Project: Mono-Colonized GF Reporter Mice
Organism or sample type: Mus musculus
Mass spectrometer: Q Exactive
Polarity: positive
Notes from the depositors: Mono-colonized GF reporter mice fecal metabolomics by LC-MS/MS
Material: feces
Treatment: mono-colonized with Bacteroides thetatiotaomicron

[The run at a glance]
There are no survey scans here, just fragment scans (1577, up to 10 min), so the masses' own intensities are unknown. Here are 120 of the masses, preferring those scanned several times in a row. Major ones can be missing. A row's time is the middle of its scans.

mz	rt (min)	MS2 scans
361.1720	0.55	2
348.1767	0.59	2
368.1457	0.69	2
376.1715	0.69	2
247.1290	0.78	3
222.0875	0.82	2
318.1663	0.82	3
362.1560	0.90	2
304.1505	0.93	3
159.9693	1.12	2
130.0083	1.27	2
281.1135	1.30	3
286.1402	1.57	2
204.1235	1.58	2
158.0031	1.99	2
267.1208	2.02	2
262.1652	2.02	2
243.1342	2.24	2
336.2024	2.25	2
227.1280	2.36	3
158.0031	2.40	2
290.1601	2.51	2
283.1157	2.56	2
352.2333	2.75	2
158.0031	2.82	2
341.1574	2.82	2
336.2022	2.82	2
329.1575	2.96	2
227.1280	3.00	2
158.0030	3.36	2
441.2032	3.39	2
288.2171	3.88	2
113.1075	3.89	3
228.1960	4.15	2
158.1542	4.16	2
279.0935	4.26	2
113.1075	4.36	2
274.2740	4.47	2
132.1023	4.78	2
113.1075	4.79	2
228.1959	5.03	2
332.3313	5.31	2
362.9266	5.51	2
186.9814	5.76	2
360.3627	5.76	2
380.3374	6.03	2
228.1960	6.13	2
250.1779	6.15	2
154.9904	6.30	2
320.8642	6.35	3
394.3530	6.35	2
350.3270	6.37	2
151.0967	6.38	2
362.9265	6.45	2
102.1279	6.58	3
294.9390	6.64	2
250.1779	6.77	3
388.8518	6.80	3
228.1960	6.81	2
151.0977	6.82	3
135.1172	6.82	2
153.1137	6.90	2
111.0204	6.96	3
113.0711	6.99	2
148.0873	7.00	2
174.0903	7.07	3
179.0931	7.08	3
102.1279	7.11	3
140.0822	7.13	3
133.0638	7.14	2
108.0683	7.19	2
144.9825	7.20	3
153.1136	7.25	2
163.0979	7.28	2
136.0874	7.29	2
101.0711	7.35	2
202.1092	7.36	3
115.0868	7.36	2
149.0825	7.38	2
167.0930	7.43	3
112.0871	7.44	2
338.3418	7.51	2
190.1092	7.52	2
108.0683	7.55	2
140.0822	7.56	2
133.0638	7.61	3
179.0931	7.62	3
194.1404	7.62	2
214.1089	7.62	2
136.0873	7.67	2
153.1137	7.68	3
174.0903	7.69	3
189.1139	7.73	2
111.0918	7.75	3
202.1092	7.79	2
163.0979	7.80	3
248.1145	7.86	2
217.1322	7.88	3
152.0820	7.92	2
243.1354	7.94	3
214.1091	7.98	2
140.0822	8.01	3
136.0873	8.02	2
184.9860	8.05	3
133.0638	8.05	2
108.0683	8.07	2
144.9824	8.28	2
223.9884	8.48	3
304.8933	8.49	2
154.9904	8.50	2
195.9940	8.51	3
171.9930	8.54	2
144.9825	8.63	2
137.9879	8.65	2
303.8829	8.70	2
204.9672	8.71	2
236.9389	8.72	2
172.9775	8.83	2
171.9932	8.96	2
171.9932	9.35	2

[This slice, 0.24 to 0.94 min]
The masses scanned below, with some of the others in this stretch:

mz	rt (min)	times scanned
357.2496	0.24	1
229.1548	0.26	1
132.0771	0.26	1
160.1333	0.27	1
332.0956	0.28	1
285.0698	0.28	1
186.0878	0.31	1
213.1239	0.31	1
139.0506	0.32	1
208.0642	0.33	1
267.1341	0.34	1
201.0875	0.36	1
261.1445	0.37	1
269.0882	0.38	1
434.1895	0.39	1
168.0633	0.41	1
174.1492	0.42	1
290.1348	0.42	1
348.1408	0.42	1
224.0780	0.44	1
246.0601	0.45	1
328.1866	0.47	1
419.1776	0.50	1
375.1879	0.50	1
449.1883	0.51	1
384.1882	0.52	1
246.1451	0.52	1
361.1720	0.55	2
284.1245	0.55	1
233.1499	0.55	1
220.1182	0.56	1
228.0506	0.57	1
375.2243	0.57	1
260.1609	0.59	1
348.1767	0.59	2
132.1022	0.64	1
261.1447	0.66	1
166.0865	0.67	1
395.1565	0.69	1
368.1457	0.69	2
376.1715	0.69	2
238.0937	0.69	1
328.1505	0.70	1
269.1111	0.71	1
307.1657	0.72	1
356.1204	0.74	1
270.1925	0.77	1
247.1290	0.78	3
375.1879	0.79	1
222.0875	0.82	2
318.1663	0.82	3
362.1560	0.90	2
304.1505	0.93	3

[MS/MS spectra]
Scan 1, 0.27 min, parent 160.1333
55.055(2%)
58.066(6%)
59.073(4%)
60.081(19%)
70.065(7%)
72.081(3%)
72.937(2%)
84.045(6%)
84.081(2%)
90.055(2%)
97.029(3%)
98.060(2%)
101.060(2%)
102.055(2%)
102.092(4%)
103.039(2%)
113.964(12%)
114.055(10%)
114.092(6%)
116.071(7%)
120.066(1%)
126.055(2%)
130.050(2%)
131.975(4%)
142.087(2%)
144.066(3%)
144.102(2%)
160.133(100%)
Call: Composition C8H18NO2+; not identified further.
Peaks:
55.055 C4H7+
58.066 C3H8N+
60.081 C3H10N+
70.065 C4H8N+ (C4H10O2 lost)
72.081 C4H10N+ (C4H8O2 lost)
84.045 C4H6NO+
84.081 C5H10N+ (C3H8O2 lost)
90.055 C3H8NO2+ (C5H10 lost)
98.060 C5H8NO+
101.060 C5H9O2+ (C3H9N lost)
102.055 C4H8NO2+ (C4H10 lost)
102.092 C5H12NO+ (C3H6O lost)
114.092 C6H12NO+ (C2H6O lost)
116.071 C5H10NO2+ (C3H8 lost)
144.102 C7H14NO2+ (CH4 lost)
160.133 C8H18NO2+ precursor

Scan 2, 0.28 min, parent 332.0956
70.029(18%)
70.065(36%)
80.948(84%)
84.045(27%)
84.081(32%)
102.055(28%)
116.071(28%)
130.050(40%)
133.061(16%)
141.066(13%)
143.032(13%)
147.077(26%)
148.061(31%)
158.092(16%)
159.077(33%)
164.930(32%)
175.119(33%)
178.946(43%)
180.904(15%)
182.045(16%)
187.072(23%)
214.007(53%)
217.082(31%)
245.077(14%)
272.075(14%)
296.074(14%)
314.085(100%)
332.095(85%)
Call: Tentatively N-acetylneuraminate, CC(=O)NC1C(O)CC(O)(C(=O)O)OC1C(O)C(O)CO or a related isomer (C11H19NO9, [M+Na]+).

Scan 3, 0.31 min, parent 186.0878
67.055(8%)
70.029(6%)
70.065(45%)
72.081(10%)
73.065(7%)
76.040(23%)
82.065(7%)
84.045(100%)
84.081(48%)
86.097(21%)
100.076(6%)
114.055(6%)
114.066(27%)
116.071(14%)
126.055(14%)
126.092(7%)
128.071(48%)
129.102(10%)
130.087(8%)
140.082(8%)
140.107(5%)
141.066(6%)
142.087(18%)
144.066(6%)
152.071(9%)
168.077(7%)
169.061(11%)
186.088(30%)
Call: Composition C7H12N3O3+; not identified further.
Peaks:
67.055 C5H7+
70.029 C3H4NO+
70.065 C4H8N+
72.081 C4H10N+
73.065 C4H9O+
76.040 C2H6NO2+
82.065 C5H8N+
84.045 C4H6NO+
84.081 C5H10N+
86.097 C5H12N+ (C2N2O3 lost)
100.076 C5H10NO+ (C2H2N2O2 lost)
114.055 C5H8NO2+ (C2H4N2O lost)
114.066 C4H8N3O+ (C3H4O2 lost)
116.071 C5H10NO2+ (C2H2N2O lost)
126.055 C6H8NO2+ (CH4N2O lost)
128.071 C6H10NO2+ (CH2N2O lost)
130.087 C6H12NO2+ (CN2O lost)
140.082 C6H10N3O+ (CH2O2 lost)
141.066 C6H9N2O2+ (CH3NO lost)
144.066 C6H10NO3+ (CH2N2 lost)
168.077 C7H10N3O2+ (H2O lost)
169.061 C7H9N2O3+ (NH3 lost)
186.088 C7H12N3O3+ precursor

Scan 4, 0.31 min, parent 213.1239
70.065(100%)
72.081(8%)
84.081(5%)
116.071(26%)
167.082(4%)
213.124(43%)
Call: Composition C10H17N2O3+; not identified further.
Peaks:
70.065 C4H8N+
72.081 C4H10N+
84.081 C5H10N+
116.071 C5H10NO2+ (C5H7NO lost)
167.082 C8H11N2O2+ (C2H6O lost)
213.124 C10H17N2O3+ precursor

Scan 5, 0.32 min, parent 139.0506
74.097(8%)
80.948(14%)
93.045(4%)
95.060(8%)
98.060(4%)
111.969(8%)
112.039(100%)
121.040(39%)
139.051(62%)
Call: Likely formula C6H6N2O2 ([M+H]+, ion C6H7N2O2+).
Peaks:
93.045 C5H5N2+ (CH2O2 lost)
95.060 C5H7N2+ (CO2 lost)
112.039 C5H6NO2+ (HCN lost)
121.040 C6H5N2O+ (H2O lost)
139.051 C6H7N2O2+ precursor
Chance of each structure for C6H6N2O2 [M+H]+:
2-aminonicotinic acid, Nc1ncccc1C(=O)O 0.09
Urocanic acid, O=C(O)C=Cc1cnc[nH]1 0.08
something else 0.83

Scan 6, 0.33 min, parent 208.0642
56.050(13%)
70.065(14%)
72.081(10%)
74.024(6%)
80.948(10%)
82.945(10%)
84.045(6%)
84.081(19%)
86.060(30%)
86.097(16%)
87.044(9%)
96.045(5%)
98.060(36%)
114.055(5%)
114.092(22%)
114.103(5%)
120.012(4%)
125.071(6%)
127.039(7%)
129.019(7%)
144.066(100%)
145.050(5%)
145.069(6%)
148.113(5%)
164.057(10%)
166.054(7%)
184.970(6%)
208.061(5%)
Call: Likely formula C7H13NO4S ([M+H]+, ion C7H14NO4S+).
Peaks:
56.050 C3H6N+
70.065 C4H8N+
72.081 C4H10N+
74.024 C2H4NO2+
84.045 C4H6NO+
84.081 C5H10N+
86.060 C4H8NO+
86.097 C5H12N+
87.044 C4H7O2+
96.045 C5H6NO+
98.060 C5H8NO+
114.055 C5H8NO2+ (C2H6O2S lost)
114.092 C6H12NO+ (CH2O3S lost)
120.012 C3H6NO2S+ (C4H8O2 lost)
127.039 C6H7O3+
129.019 C5H5O4+
144.066 C6H10NO3+ (CH4OS lost)
145.050 C6H9O4+ (CH5NS lost)
166.054 C5H12NO3S+ (C2H2O lost)
Chance of each structure for C7H13NO4S [M+H]+:
N-Acetylmethionine sulfoxide, CC(=O)NC(CCS(C)=O)C(=O)O 0.16
something else 0.84

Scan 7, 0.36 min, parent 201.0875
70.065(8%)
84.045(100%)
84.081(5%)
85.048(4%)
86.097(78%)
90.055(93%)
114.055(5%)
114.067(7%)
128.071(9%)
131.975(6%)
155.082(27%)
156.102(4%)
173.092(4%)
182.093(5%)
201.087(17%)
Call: Composition C8H13N2O4+; not identified further. Class: Carboxylic acids and derivatives.
Peaks:
70.065 C4H8N+
84.045 C4H6NO+
84.081 C5H10N+
86.097 C5H12N+
90.055 C3H8NO2+
114.055 C5H8NO2+ (C3H5NO2 lost)
128.071 C6H10NO2+ (C2H3NO2 lost)
155.082 C7H11N2O2+ (CH2O2 lost)
173.092 C7H13N2O3+ (CO lost)
201.087 C8H13N2O4+ precursor

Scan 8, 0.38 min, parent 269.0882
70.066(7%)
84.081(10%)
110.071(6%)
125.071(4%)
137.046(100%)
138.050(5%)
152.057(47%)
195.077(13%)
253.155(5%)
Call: Likely formula C10H12N4O5 ([M+H]+, ion C10H13N4O5+).
Peaks:
70.066 C4H8N+
84.081 C5H10N+
110.071 C5H8N3+
125.071 C6H9N2O+
137.046 C5H5N4O+
195.077 C9H11N2O3+ (CH2N2O2 lost)
Chance of each structure for C10H12N4O5 [M+H]+:
Inosine, O=c1nc[nH]c2c1ncn2C1OC(CO)C(O)C1O 0.10
Allopurinol riboside, OCC1OC(n2ncc3c(O)ncnc32)C(O)C1O 0.03
something else 0.87

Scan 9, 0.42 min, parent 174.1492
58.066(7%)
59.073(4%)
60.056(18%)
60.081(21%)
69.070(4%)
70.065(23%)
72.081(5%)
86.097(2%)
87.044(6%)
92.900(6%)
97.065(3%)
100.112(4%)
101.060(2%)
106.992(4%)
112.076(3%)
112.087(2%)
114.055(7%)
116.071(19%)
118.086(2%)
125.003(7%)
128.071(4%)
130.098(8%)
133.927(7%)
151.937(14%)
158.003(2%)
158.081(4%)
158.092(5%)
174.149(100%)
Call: Composition C9H20NO2+; not identified further.
Peaks:
58.066 C3H8N+
60.081 C3H10N+
69.070 C5H9+
70.065 C4H8N+
72.081 C4H10N+
86.097 C5H12N+ (C4H8O2 lost)
87.044 C4H7O2+ (C5H13N lost)
97.065 C6H9O+
100.112 C6H14N+ (C3H6O2 lost)
101.060 C5H9O2+ (C4H11N lost)
112.076 C6H10NO+
116.071 C5H10NO2+ (C4H10 lost)
118.086 C5H12NO2+ (C4H8 lost)
174.149 C9H20NO2+ precursor

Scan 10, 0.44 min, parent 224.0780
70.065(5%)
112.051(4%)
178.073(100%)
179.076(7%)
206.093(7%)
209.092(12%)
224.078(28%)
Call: Composition C8H10N5O3+; not identified further.
Peaks:
70.065 C4H8N+
112.051 C4H6N3O+
178.073 C7H8N5O+ (CH2O2 lost)
224.078 C8H10N5O3+ precursor

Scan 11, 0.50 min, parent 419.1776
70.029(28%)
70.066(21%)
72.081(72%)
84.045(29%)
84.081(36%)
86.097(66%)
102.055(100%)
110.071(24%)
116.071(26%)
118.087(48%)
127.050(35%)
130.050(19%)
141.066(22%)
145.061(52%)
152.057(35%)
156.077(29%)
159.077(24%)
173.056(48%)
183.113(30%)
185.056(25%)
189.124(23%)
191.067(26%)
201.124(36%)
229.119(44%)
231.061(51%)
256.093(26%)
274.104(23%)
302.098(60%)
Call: Likely formula C16H26N4O9 ([M+H]+, ion C16H27N4O9+).
Peaks:
70.029 C3H4NO+
70.066 C4H8N+
72.081 C4H10N+
84.045 C4H6NO+
84.081 C5H10N+
86.097 C5H12N+
102.055 C4H8NO2+
110.071 C5H8N3+
116.071 C5H10NO2+
118.087 C5H12NO2+
127.050 C5H7N2O2+
130.050 C5H8NO3+
141.066 C6H9N2O2+
145.061 C5H9N2O3+
156.077 C6H10N3O2+
159.077 C6H11N2O3+
173.056 C6H9N2O4+
183.113 C9H15N2O2+
185.056 C7H9N2O4+
189.124 C8H17N2O3+
191.067 C6H11N2O5+
201.124 C9H17N2O3+
229.119 C10H17N2O4+
231.061 C8H11N2O6+
256.093 C10H14N3O5+
274.104 C10H16N3O6+
302.098 C11H16N3O7+

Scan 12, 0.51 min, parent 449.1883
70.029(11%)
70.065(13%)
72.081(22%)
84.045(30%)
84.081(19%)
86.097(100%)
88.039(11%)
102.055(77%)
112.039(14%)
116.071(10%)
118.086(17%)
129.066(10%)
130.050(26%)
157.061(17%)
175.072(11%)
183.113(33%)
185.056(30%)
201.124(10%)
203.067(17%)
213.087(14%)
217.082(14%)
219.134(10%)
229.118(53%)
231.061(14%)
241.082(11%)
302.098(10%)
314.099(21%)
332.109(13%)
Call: Likely formula C17H28N4O10 ([M+H]+, ion C17H29N4O10+).
Peaks:
70.029 C3H4NO+
70.065 C4H8N+
72.081 C4H10N+
84.045 C4H6NO+
84.081 C5H10N+
86.097 C5H12N+
88.039 C3H6NO2+
102.055 C4H8NO2+
112.039 C5H6NO2+
116.071 C5H10NO2+
118.086 C5H12NO2+
129.066 C5H9N2O2+
130.050 C5H8NO3+
157.061 C6H9N2O3+
175.072 C6H11N2O4+
183.113 C9H15N2O2+
185.056 C7H9N2O4+
201.124 C9H17N2O3+
203.067 C7H11N2O5+
213.087 C9H13N2O4+
217.082 C8H13N2O5+
219.134 C9H19N2O4+
229.118 C10H17N2O4+
231.061 C8H11N2O6+
241.082 C10H13N2O5+
302.098 C11H16N3O7+
314.099 C12H16N3O7+
332.109 C12H18N3O8+

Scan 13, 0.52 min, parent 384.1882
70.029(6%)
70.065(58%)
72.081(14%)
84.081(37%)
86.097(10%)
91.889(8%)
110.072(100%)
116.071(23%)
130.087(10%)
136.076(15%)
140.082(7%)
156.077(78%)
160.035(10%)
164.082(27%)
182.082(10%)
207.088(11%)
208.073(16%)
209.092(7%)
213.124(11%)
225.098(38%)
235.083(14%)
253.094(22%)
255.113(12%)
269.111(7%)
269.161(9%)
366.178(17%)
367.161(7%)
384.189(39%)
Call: Best formula C16H25N5O6 as [M+H]+; not identified further.
Peaks:
70.029 C3H4NO+
70.065 C4H8N+
72.081 C4H10N+
84.081 C5H10N+
86.097 C5H12N+
110.072 C5H8N3+
116.071 C5H10NO2+
130.087 C6H12NO2+
136.076 C8H10NO+
140.082 C6H10N3O+
156.077 C6H10N3O2+
160.035 C4H6N3O4+
164.082 C8H10N3O+
182.082 C9H12NO3+
207.088 C9H11N4O2+
208.073 C9H10N3O3+
209.092 C10H13N2O3+
213.124 C10H17N2O3+
225.098 C9H13N4O3+
235.083 C10H11N4O3+
253.094 C10H13N4O4+
255.113 C15H15N2O2+
269.161 C12H21N4O3+
366.178 C16H24N5O5+ (H2O lost)
367.161 C16H23N4O6+ (NH3 lost)
384.189 C16H26N5O6+ precursor

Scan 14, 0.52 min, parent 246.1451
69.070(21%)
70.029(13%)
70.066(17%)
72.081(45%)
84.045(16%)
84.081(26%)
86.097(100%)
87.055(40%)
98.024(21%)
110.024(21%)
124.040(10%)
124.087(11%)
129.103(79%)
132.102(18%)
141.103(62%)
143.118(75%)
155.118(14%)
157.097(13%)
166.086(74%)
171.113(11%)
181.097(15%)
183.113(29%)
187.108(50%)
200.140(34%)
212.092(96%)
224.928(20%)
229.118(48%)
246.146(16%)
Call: Likely formula C10H19N3O4 ([M+H]+, ion C10H20N3O4+). Class: Carboxylic acids and derivatives.
Peaks:
69.070 C5H9+
70.029 C3H4NO+
70.066 C4H8N+
72.081 C4H10N+
84.045 C4H6NO+
84.081 C5H10N+
86.097 C5H12N+
87.055 C3H7N2O+
98.024 C4H4NO2+
110.024 C5H4NO2+
124.040 C6H6NO2+
124.087 C6H10N3+
129.103 C6H13N2O+
132.102 C6H14NO2+
141.103 C7H13N2O+
143.118 C7H15N2O+
155.118 C8H15N2O+ (C2H5NO3 lost)
157.097 C7H13N2O2+ (C3H7NO2 lost)
166.086 C9H12NO2+
171.113 C8H15N2O2+ (C2H5NO2 lost)
181.097 C9H13N2O2+
183.113 C9H15N2O2+ (CH5NO2 lost)
187.108 C8H15N2O3+ (C2H5NO lost)
200.140 C9H18N3O2+ (CH2O2 lost)
229.118 C10H17N2O4+ (NH3 lost)
246.146 C10H20N3O4+ precursor

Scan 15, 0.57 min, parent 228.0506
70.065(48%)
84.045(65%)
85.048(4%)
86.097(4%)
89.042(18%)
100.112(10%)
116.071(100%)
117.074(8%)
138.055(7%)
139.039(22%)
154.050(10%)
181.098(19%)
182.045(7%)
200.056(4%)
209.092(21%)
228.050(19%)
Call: Tentative composition C9H10NO6+.

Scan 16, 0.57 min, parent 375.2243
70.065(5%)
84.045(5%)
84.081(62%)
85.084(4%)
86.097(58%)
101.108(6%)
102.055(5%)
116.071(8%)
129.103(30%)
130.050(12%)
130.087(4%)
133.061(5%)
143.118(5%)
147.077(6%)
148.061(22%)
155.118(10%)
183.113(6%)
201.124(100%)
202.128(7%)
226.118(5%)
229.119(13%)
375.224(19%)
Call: Tentatively Lys-Ile-Asp, CCC(C)C(NC(=O)C(N)CCCCN)C(=O)NC(CC(=O)O)C(=O)O or a related isomer (C16H30N4O6, [M+H]+).
Peaks:
70.065 C4H8N+
84.045 C4H6NO+
84.081 C5H10N+
86.097 C5H12N+
101.108 C5H13N2+
102.055 C4H8NO2+
116.071 C5H10NO2+
129.103 C6H13N2O+
130.050 C5H8NO3+
130.087 C6H12NO2+
133.061 C4H9N2O3+
143.118 C7H15N2O+
147.077 C5H11N2O3+
148.061 C5H10NO4+
155.118 C8H15N2O+
183.113 C9H15N2O2+
201.124 C9H17N2O3+
226.118 C10H16N3O3+
229.119 C10H17N2O4+
375.224 C16H31N4O6+ precursor

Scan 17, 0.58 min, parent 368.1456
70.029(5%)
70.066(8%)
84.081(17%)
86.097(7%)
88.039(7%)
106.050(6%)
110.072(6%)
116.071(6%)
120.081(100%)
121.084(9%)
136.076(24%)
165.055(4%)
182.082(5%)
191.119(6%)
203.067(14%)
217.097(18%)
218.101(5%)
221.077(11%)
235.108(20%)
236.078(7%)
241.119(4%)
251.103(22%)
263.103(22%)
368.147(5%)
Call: [M+H]+ of C16H21N3O7; probably Phe-Asp-Ser, NC(Cc1ccccc1)C(=O)NC(CC(=O)O)C(=O)NC(CO)C(=O)O or a near isomer.
Peaks:
70.029 C3H4NO+
70.066 C4H8N+
84.081 C5H10N+
86.097 C5H12N+
88.039 C3H6NO2+
106.050 C3H8NO3+
110.072 C5H8N3+
116.071 C5H10NO2+
120.081 C8H10N+
136.076 C8H10NO+
165.055 C9H9O3+
182.082 C9H12NO3+
191.119 C11H15N2O+
203.067 C7H11N2O5+
217.097 C12H13N2O2+
221.077 C7H13N2O6+
235.108 C12H15N2O3+
236.078 C8H14NO7+
241.119 C11H17N2O4+
251.103 C12H15N2O4+
263.103 C13H15N2O4+
368.147 C16H22N3O7+ precursor

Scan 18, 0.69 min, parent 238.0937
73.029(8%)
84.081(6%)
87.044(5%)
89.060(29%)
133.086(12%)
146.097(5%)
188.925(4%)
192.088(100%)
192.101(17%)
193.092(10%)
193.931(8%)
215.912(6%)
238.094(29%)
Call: Tentative composition C9H12N5O3+.
Peaks:
73.029 C3H5O2+
84.081 C5H10N+
87.044 C4H7O2+
89.060 C4H9O2+
192.088 C8H10N5O+ (CH2O2 lost)
238.094 C9H12N5O3+ precursor
Chance of each structure for C9H11N5O3 [M+H]+:
Sepiapterin, CC(O)C(=O)C1=Nc2c([nH]c(N)nc2=O)NC1 0.32
something else 0.68

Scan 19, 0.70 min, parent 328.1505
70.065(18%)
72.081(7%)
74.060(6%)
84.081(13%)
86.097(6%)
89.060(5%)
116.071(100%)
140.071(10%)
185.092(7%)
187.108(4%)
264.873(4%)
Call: Likely formula C14H21N3O6 ([M+H]+, ion C14H22N3O6+).
Peaks:
70.065 C4H8N+
72.081 C4H10N+
74.060 C3H8NO+
84.081 C5H10N+
86.097 C5H12N+
89.060 C4H9O2+
116.071 C5H10NO2+
140.071 C7H10NO2+
185.092 C8H13N2O3+
187.108 C8H15N2O3+
Chance of each structure:
CC(O)C(NC(=O)C1CCC(=O)N1)C(=O)N1CCCC1C(=O)O as [M+H]+ (in silico) 0.16
Glu-Thr-Pro, CC(O)C(NC(=O)C(N)CCC(=O)O)C(=O)N1CCCC1C(=O)O as [M+H-H2O]+ 0.05
something else 0.79

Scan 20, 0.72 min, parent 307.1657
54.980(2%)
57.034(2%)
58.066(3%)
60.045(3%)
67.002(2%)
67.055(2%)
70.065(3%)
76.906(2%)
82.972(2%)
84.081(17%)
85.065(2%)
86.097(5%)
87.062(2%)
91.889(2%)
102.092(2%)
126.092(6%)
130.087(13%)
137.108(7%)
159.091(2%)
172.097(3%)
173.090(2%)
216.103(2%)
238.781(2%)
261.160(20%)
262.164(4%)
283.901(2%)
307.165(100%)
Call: Composition C16H23N2O4+; not identified further.
Peaks:
57.034 C3H5O+
58.066 C3H8N+
60.045 C2H6NO+
67.055 C5H7+
70.065 C4H8N+
84.081 C5H10N+
85.065 C5H9O+
86.097 C5H12N+
102.092 C5H12NO+
126.092 C7H12NO+
130.087 C6H12NO2+
137.108 C8H13N2+
159.091 C10H11N2+
172.097 C8H14NO3+
216.103 C13H14NO2+ (C3H9NO2 lost)
261.160 C15H21N2O2+ (CH2O2 lost)
307.165 C16H23N2O4+ precursor

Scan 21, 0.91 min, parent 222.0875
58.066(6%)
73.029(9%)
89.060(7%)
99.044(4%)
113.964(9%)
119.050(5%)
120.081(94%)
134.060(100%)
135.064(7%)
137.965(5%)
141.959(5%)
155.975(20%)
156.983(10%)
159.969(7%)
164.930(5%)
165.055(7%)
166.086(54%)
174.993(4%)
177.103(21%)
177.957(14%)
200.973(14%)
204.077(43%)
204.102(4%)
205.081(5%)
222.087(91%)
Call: Tentative composition C10H12N3O3+.
Peaks:
58.066 C3H8N+
73.029 C3H5O2+
89.060 C4H9O2+
99.044 C5H7O2+
119.050 C8H7O+
120.081 C8H10N+
134.060 C8H8NO+ (C2H4N2O2 lost)
165.055 C9H9O3+ (CH3N3 lost)
166.086 C9H12NO2+ (CN2O lost)
204.077 C10H10N3O2+ (H2O lost)
222.087 C10H12N3O3+ precursor

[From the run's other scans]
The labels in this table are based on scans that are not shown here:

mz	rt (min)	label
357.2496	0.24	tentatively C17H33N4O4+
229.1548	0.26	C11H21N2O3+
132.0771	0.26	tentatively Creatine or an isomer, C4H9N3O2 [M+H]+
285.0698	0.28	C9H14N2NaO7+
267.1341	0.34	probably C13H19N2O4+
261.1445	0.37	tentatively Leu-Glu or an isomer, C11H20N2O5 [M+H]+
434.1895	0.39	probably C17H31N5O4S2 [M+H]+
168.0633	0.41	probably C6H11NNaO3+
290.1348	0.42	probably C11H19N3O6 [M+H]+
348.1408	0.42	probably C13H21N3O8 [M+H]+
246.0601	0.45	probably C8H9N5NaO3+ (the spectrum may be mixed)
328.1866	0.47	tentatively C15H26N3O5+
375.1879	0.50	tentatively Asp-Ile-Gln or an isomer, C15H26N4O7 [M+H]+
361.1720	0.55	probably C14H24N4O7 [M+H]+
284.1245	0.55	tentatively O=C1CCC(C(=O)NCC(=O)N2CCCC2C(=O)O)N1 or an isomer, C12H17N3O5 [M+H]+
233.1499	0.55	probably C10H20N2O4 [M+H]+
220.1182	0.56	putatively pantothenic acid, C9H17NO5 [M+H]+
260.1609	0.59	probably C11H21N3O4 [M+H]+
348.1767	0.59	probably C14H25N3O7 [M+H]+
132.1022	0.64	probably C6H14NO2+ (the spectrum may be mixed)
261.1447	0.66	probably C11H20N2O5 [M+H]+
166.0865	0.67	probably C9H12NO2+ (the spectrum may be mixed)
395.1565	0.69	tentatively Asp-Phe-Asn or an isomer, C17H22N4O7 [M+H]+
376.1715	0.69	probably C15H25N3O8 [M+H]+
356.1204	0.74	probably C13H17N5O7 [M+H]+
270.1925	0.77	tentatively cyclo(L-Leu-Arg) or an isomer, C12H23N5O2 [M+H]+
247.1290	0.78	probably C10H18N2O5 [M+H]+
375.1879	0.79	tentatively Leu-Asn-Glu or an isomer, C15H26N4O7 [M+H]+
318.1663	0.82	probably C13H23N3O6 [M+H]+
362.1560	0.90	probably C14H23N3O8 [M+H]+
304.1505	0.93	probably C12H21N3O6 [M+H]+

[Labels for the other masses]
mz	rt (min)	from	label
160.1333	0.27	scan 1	C8H18NO2+
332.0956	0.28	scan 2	tentatively N-acetylneuraminate or an isomer, C11H19NO9 [M+Na]+
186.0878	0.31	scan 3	C7H12N3O3+
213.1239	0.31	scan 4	C10H17N2O3+
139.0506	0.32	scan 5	probably C6H6N2O2 [M+H]+
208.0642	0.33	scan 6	probably C7H13NO4S [M+H]+
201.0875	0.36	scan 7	C8H13N2O4+
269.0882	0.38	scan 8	probably C10H12N4O5 [M+H]+
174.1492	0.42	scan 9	C9H20NO2+
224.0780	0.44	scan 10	C8H10N5O3+
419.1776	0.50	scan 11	probably C16H26N4O9 [M+H]+
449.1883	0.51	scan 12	probably C17H28N4O10 [M+H]+
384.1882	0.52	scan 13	probably C16H25N5O6 [M+H]+
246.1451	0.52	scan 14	probably C10H19N3O4 [M+H]+
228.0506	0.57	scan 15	tentatively C9H10NO6+
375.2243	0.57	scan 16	tentatively Lys-Ile-Asp or an isomer, C16H30N4O6 [M+H]+
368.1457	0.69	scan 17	likely Phe-Asp-Ser or an isomer, C16H21N3O7 [M+H]+
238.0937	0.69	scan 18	tentatively C9H12N5O3+
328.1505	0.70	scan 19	probably C14H21N3O6 [M+H]+
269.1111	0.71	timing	probably [M+Na]+ of the molecule that gives 247.1290 (C10H18N2O5)
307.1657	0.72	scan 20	C16H23N2O4+
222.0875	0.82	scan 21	tentatively C10H12N3O3+

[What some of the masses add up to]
- At 0.78 min, 2 masses probably come from one molecule, C10H18N2O5: 247.1290 [M+H]+ and 269.1111 [M+Na]+.